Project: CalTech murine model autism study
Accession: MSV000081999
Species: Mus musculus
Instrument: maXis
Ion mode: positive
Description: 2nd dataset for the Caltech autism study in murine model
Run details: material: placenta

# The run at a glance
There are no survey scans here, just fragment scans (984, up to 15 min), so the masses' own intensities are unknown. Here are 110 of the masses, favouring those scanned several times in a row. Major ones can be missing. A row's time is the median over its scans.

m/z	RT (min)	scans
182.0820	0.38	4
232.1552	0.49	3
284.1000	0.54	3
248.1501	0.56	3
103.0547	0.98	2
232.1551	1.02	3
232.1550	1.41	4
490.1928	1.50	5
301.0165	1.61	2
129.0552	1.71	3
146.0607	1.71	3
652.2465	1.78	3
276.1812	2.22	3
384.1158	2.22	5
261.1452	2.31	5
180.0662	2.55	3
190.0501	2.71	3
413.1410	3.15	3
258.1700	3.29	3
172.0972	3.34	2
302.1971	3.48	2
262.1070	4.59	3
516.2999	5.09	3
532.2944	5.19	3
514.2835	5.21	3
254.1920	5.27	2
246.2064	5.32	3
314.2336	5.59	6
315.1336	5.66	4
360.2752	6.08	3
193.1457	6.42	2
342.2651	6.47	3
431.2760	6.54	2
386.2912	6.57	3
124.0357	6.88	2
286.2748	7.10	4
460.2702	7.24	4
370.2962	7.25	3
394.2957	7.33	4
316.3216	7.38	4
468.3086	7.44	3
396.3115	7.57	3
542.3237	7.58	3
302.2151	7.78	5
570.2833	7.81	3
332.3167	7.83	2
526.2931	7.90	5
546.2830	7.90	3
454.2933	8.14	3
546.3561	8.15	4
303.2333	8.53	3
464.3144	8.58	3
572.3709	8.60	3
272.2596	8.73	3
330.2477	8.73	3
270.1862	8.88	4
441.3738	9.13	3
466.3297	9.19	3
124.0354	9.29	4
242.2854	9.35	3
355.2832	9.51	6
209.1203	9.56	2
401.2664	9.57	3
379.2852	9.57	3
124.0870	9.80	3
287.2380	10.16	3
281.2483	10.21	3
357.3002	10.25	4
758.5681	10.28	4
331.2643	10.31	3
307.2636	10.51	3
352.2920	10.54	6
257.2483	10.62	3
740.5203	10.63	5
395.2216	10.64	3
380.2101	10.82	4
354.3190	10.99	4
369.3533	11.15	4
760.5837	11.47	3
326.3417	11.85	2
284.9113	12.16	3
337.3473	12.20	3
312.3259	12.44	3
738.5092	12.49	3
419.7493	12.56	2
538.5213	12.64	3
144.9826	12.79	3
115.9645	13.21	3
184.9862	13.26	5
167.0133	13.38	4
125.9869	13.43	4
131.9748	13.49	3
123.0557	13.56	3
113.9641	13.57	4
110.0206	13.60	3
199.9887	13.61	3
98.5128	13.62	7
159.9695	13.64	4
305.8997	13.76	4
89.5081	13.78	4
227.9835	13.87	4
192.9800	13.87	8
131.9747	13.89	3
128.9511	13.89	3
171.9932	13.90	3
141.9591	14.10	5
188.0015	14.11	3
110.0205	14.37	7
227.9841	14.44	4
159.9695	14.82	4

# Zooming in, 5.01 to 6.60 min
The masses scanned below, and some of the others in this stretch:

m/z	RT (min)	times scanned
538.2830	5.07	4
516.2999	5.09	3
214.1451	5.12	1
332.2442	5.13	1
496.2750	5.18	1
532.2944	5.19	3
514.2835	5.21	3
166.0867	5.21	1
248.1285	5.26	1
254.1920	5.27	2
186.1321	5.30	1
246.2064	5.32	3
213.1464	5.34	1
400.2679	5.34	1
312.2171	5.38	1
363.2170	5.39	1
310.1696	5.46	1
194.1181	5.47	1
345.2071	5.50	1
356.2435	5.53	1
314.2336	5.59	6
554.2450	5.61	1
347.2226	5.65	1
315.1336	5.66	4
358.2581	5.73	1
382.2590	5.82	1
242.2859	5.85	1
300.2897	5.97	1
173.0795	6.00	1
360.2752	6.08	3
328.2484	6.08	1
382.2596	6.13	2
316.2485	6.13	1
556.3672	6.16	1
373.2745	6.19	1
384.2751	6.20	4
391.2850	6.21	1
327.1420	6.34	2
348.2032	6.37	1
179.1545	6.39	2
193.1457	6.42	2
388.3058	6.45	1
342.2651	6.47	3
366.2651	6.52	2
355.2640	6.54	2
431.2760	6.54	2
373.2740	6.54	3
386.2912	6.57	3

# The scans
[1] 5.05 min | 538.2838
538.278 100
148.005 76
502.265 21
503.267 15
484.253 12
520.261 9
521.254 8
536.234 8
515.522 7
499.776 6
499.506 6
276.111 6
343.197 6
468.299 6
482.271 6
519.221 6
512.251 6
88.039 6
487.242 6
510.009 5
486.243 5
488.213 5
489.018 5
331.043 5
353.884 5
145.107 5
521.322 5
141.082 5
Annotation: Losses from the precursor: 2 H2O to 502.265, 3 H2O to 484.253. Fragments with one fitting formula: 88.039 C3H6NO2+. No formula scored well. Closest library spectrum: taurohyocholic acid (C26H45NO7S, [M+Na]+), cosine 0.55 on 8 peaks; too weak to name it.

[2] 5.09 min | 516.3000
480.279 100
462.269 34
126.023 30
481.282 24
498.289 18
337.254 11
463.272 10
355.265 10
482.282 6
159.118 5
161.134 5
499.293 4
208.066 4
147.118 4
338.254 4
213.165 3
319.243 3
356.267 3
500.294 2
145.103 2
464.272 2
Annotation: Putatively taurohyocholic acid (C26H45NO7S, [M+H]+): C1CC2C3C(O)C(O)C4CC(O)CCC4(C)C3CCC2(C)C1C(C)CCC(=O)NCCS(=O)(=O)O. (Lipids and lipid-like molecules > Steroids and steroid derivatives).
Assigned peaks:
  126.023 C2H8NO3S+
  319.243 C24H31+
  337.254 C24H33O+
  355.265 C24H35O2+
  462.269 C26H40NO4S+ loss of 3 H2O
  480.279 C26H42NO5S+ loss of 2 H2O
  498.289 C26H44NO6S+ loss of H2O

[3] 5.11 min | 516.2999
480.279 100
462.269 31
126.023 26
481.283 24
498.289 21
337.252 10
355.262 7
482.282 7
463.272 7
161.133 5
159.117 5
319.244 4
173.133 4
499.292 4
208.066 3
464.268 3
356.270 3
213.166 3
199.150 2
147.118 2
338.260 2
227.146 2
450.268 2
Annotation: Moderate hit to taurohyocholic acid, CC(CCC(=O)NCCS(=O)(=O)O)C1CCC2C3C(O)C(O)C4CC(O)CCC4(C)C3CCC12C; C26H45NO7S as [M+H]+. The formula is firmer than the structure. (Lipids and lipid-like molecules > Steroids and steroid derivatives).
Assigned peaks:
  126.023 C2H8NO3S+
  319.244 C24H31+
  337.252 C24H33O+
  450.268 C25H40NO4S+
  462.269 C26H40NO4S+ loss of 3 H2O
  464.268 C22H42NO7S+ loss of C4H4
  480.279 C26H42NO5S+ loss of 2 H2O
  498.289 C26H44NO6S+ loss of H2O

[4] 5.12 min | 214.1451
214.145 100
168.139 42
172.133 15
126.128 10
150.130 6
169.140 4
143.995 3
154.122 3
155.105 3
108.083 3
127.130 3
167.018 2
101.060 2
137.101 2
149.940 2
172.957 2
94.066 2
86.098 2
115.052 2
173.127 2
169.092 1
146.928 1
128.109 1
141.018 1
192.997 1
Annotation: Likely formula C11H19NO3 ([M+H]+, ion C11H20NO3+). This scan alone may not settle the call.
Assigned peaks:
  94.066 C6H8N+
  101.060 C5H9O2+
  126.128 C8H16N+ loss of C3H4O3
  168.139 C10H18NO+ loss of CH2O2
  172.133 C9H18NO2+ loss of C2H2O
  214.145 C11H20NO3+ (precursor)

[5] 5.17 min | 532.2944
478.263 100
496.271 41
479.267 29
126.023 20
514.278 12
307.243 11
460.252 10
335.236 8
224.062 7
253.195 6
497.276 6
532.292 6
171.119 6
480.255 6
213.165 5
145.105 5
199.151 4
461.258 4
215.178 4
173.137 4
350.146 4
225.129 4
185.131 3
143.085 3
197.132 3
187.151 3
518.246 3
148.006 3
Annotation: Tentatively CC(CC(O)C(=O)NCCS(=O)(=O)O)C1CCC2C3C(O)CC4CC(O)CCC4(C)C3CC(O)C12C or a related isomer (C26H45NO8S, [M+H]+). Likely class: Steroids and steroid derivatives.
Structure candidates for C26H45NO8S [M+H]+, most likely first:
  CC(CC(O)C(=O)NCCS(=O)(=O)O)C1CCC2C3C(O)CC4CC(O)CCC4(C)C3CC(O)C12C (0.18)
  CC(CC(O)C(=O)NCCS(=O)(=O)O)C1CC(O)C2C3C(O)CC4CC(O)CCC4(C)C3CCC12C (0.03)
  something else (0.79)
Assigned peaks:
  126.023 C2H8NO3S+
  145.105 C8H17S+
  171.119 C13H15+
  173.137 C10H21S+
  213.165 C16H21+
  253.195 C19H25+
  307.243 C23H31+
  335.236 C24H31O+
  460.252 C26H38NO4S+
  478.263 C26H40NO5S+ loss of 3 H2O
  532.292 C26H46NO8S+ (precursor)

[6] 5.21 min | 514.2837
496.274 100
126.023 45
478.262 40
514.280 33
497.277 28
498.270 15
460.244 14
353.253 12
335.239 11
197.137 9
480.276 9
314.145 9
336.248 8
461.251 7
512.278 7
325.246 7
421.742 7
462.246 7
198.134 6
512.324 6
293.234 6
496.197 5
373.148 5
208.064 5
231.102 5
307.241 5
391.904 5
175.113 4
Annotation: Appears at about the same time as scan 5, and together they fit one molecule, C26H45NO8S, as [M+H]+ there and [M+H-H2O]+ here. The ion is then C26H44NO7S+.
Structure candidates for C26H43NO7S [M+H]+, most likely first:
  7-oxo-taurodeoxycholate, CC(CCC(=O)NCCS(=O)(=O)O)C1CCC2C3C(=O)CC4CC(O)CCC4(C)C3CC(O)C12C (0.32)
  CC(CCC(=O)NCCS(=O)(=O)O)C1CCC2C3C(O)CC4CC(O)CCC4(C)C3CC(=O)C12C (0.05)
  something else (0.63)
Assigned peaks:
  126.023 C2H8NO3S+
  175.113 C12H15O+
  197.137 C12H21S+
  208.064 C7H14NO4S+
  231.102 C14H15O3+
  293.234 C15H33O5+
  314.145 C15H24NO4S+
  335.239 C24H31O+
  478.262 C26H40NO5S+ loss of 2 H2O
  496.274 C26H42NO6S+ loss of H2O
  498.270 C26H42O7S+•
  514.280 C26H44NO7S+ (precursor)

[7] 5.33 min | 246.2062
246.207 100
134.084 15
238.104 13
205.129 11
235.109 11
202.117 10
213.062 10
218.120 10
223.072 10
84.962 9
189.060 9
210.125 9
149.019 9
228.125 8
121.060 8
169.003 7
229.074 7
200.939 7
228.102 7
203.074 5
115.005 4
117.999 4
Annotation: Best ion formula, uncertain: C13H28NO3+. This scan alone may not settle the call.

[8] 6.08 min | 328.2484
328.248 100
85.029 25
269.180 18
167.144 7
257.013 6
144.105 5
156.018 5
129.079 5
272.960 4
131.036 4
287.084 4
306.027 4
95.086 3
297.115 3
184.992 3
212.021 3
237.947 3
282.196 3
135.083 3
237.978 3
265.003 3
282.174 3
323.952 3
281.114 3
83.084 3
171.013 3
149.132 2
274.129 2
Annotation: Likely formula C18H33NO4 ([M+H]+, ion C18H34NO4+).

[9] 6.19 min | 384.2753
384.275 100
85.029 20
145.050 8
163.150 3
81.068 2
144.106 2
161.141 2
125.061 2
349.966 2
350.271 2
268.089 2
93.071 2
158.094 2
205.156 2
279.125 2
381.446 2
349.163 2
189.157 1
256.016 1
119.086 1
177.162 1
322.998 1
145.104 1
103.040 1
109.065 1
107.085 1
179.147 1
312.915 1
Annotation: Ion formula C21H38NO5+; adduct and structure open. Likely class: Fatty Acyls.
Assigned peaks:
  85.029 C4H5O2+
  93.071 C7H9+
  109.065 C7H9O+
  119.086 C9H11+
  125.061 C7H9O2+
  145.050 C6H9O4+
  163.150 C12H19+
  384.275 C21H38NO5+ (precursor)

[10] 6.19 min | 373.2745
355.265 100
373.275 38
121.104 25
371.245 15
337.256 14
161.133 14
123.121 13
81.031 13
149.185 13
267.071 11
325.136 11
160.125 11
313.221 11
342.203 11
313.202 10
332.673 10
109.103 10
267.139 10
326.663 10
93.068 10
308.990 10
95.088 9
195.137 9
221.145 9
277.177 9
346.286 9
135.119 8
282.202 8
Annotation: Ion formula C24H37O3+; adduct and structure open.

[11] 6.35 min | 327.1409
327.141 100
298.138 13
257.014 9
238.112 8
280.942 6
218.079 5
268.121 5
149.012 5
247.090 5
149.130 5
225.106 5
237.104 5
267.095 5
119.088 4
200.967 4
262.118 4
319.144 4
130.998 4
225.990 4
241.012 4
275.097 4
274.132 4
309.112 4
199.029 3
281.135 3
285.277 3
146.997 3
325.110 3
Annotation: Losses from the precursor: CH2O2 to 281.135. No formula scored well. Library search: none.

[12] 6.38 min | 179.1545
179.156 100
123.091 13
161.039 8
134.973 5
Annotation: Best ion formula, uncertain: C11H19N2+.

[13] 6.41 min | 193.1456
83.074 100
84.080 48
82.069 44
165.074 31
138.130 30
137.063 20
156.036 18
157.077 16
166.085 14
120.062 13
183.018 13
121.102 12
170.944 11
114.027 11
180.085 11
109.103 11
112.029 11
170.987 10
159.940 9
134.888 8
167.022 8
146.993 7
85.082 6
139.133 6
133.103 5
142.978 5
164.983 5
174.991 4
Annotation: Fragments with one fitting formula: 121.102 C9H13+. No formula scored well. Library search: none.

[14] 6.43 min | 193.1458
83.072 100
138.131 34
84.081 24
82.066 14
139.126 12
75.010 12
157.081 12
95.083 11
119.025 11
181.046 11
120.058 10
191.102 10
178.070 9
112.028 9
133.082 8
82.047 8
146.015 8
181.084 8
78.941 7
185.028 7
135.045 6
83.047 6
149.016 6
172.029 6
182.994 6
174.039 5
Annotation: Fragments with one fitting formula: 84.081 C5H10N+, 82.066 C5H8N+. Commonly read as 84.081 (lysine or pipecolate immonium), though other structures fit. No formula scored well. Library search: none.

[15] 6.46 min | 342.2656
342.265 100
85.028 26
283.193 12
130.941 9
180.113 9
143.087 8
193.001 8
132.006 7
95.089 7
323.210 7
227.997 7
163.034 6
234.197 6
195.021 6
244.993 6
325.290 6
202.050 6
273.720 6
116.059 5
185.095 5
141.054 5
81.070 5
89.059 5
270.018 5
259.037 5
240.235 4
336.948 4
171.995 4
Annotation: Best ion formula, uncertain: C19H36NO4+. This scan alone may not settle the call.

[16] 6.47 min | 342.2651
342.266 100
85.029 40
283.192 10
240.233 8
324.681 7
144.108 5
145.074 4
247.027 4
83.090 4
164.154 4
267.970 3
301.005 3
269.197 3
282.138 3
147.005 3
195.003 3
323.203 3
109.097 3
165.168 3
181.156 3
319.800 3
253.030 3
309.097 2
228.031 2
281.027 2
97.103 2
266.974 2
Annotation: Ion formula C19H36NO4+; adduct and structure open. Likely class: Fatty Acyls.
Assigned peaks:
  85.029 C4H5O2+
  240.233 C15H30NO+
  283.192 C16H27O4+ loss of C3H9N
  342.266 C19H36NO4+ (precursor)

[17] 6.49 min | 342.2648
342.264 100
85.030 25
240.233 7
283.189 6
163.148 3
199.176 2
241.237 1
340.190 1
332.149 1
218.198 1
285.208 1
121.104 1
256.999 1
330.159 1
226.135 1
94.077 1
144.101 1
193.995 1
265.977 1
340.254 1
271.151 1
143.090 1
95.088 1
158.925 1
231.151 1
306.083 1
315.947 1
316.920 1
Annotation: [M+H]+ of CAR 12:1, C19H35NO4 (rule-based lipid annotation).
Assigned peaks:
  85.030 C4H5O2+
  163.148 C12H19+
  240.233 C15H30NO+
  285.208 C16H29O4+ loss of C3H7N
  342.264 C19H36NO4+ (precursor)

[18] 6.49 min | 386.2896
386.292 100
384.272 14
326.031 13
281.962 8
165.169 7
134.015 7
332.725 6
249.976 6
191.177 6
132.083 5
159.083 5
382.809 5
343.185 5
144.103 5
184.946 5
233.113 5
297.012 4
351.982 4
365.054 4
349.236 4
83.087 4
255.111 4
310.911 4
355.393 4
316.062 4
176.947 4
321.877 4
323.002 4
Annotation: Best ion formula, uncertain: C21H40NO5+. This scan alone may not settle the call.

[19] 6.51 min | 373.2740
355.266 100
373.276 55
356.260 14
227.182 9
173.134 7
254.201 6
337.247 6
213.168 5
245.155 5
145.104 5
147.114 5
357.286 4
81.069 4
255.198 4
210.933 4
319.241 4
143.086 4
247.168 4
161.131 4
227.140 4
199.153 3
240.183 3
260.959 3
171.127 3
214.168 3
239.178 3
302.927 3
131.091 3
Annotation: Likely formula C24H36O3 ([M+H]+, ion C24H37O3+). Likely class: Steroids and steroid derivatives.
Assigned peaks:
  173.134 C13H17+
  245.155 C16H21O2+
  255.198 C15H27O3+
  355.266 C24H35O2+ loss of H2O
  373.276 C24H37O3+ (precursor)

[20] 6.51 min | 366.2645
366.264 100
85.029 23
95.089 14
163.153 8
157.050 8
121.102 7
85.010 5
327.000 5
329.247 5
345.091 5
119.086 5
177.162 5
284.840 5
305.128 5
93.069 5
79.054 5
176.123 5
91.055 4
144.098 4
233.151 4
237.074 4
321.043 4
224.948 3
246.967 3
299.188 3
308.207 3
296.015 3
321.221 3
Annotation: Ion formula C21H36NO4+; adduct and structure open.

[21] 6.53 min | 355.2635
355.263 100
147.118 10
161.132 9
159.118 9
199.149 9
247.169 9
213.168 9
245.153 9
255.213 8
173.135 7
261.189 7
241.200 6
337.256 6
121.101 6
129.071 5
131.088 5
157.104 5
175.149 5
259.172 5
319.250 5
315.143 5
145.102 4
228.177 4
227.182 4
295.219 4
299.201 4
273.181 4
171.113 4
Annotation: Ion formula C24H35O2+; adduct and structure open.

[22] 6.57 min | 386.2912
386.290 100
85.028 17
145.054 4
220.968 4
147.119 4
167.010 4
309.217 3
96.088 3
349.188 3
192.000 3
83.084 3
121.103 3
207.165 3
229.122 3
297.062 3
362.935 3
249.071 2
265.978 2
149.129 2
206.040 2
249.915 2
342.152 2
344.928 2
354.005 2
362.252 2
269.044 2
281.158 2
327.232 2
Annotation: Best ion formula, uncertain: C21H40NO5+. This scan alone may not settle the call.

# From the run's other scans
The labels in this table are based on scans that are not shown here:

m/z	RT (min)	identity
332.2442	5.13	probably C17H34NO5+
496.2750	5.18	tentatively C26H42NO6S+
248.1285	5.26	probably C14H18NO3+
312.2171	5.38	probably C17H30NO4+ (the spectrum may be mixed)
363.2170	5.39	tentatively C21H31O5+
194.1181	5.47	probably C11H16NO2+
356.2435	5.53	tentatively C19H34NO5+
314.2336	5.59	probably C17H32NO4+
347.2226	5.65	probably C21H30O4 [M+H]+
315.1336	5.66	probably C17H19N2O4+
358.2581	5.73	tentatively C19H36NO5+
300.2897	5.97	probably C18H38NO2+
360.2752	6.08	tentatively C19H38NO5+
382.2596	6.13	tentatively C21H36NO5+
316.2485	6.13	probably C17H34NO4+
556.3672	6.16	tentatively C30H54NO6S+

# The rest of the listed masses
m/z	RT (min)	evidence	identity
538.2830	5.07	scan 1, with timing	probably [M+Na]+ of the molecule that gives 516.2999 (putatively taurohyocholic acid)
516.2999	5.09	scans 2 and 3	putatively taurohyocholic acid, C26H45NO7S [M+H]+
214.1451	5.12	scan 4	probably C11H19NO3 [M+H]+
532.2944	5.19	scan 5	tentatively CC(CC(O)C(=O)NCCS(=O)(=O)O)C1CCC2C3C(O)CC4CC(O)CCC4(C)C3CC(O)C12C or an isomer, C26H45NO8S [M+H]+
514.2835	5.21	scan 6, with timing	probably [M+H-H2O]+ of the molecule that gives 532.2944 (C26H45NO8S)
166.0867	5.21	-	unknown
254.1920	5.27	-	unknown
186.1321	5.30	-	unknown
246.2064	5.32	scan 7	tentatively C13H28NO3+
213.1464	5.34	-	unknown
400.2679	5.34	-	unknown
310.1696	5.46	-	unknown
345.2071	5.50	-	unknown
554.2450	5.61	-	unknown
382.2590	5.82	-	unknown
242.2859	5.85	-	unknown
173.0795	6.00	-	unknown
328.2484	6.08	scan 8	probably C18H33NO4 [M+H]+
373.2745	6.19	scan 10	probably C24H37O3+
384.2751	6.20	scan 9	C21H38NO5+
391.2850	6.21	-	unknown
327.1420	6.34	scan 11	unknown
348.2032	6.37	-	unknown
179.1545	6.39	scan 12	tentatively C11H19N2+
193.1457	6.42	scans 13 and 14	unknown
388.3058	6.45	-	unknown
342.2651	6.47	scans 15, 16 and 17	CAR 12:1, C19H35NO4 [M+H]+
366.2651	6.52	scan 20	probably C21H36NO4+
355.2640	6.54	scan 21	probably C24H35O2+
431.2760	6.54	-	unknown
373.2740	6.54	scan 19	probably C24H36O3 [M+H]+
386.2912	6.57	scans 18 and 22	tentatively C21H40NO5+

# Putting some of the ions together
- At 5.09 min, 2 masses probably come from one molecule, putatively taurohyocholic acid (C26H45NO7S): 516.2999 [M+H]+ and 538.2830 [M+Na]+.
- At 5.19 min, 2 masses probably come from one molecule, tentatively CC(CC(O)C(=O)NCCS(=O)(=O)O)C1CCC2C3C(O)CC4CC(O)CCC4(C)C3CC(O)C12C or an isomer (C26H45NO8S): 532.2944 [M+H]+ and 514.2835 [M+H-H2O]+.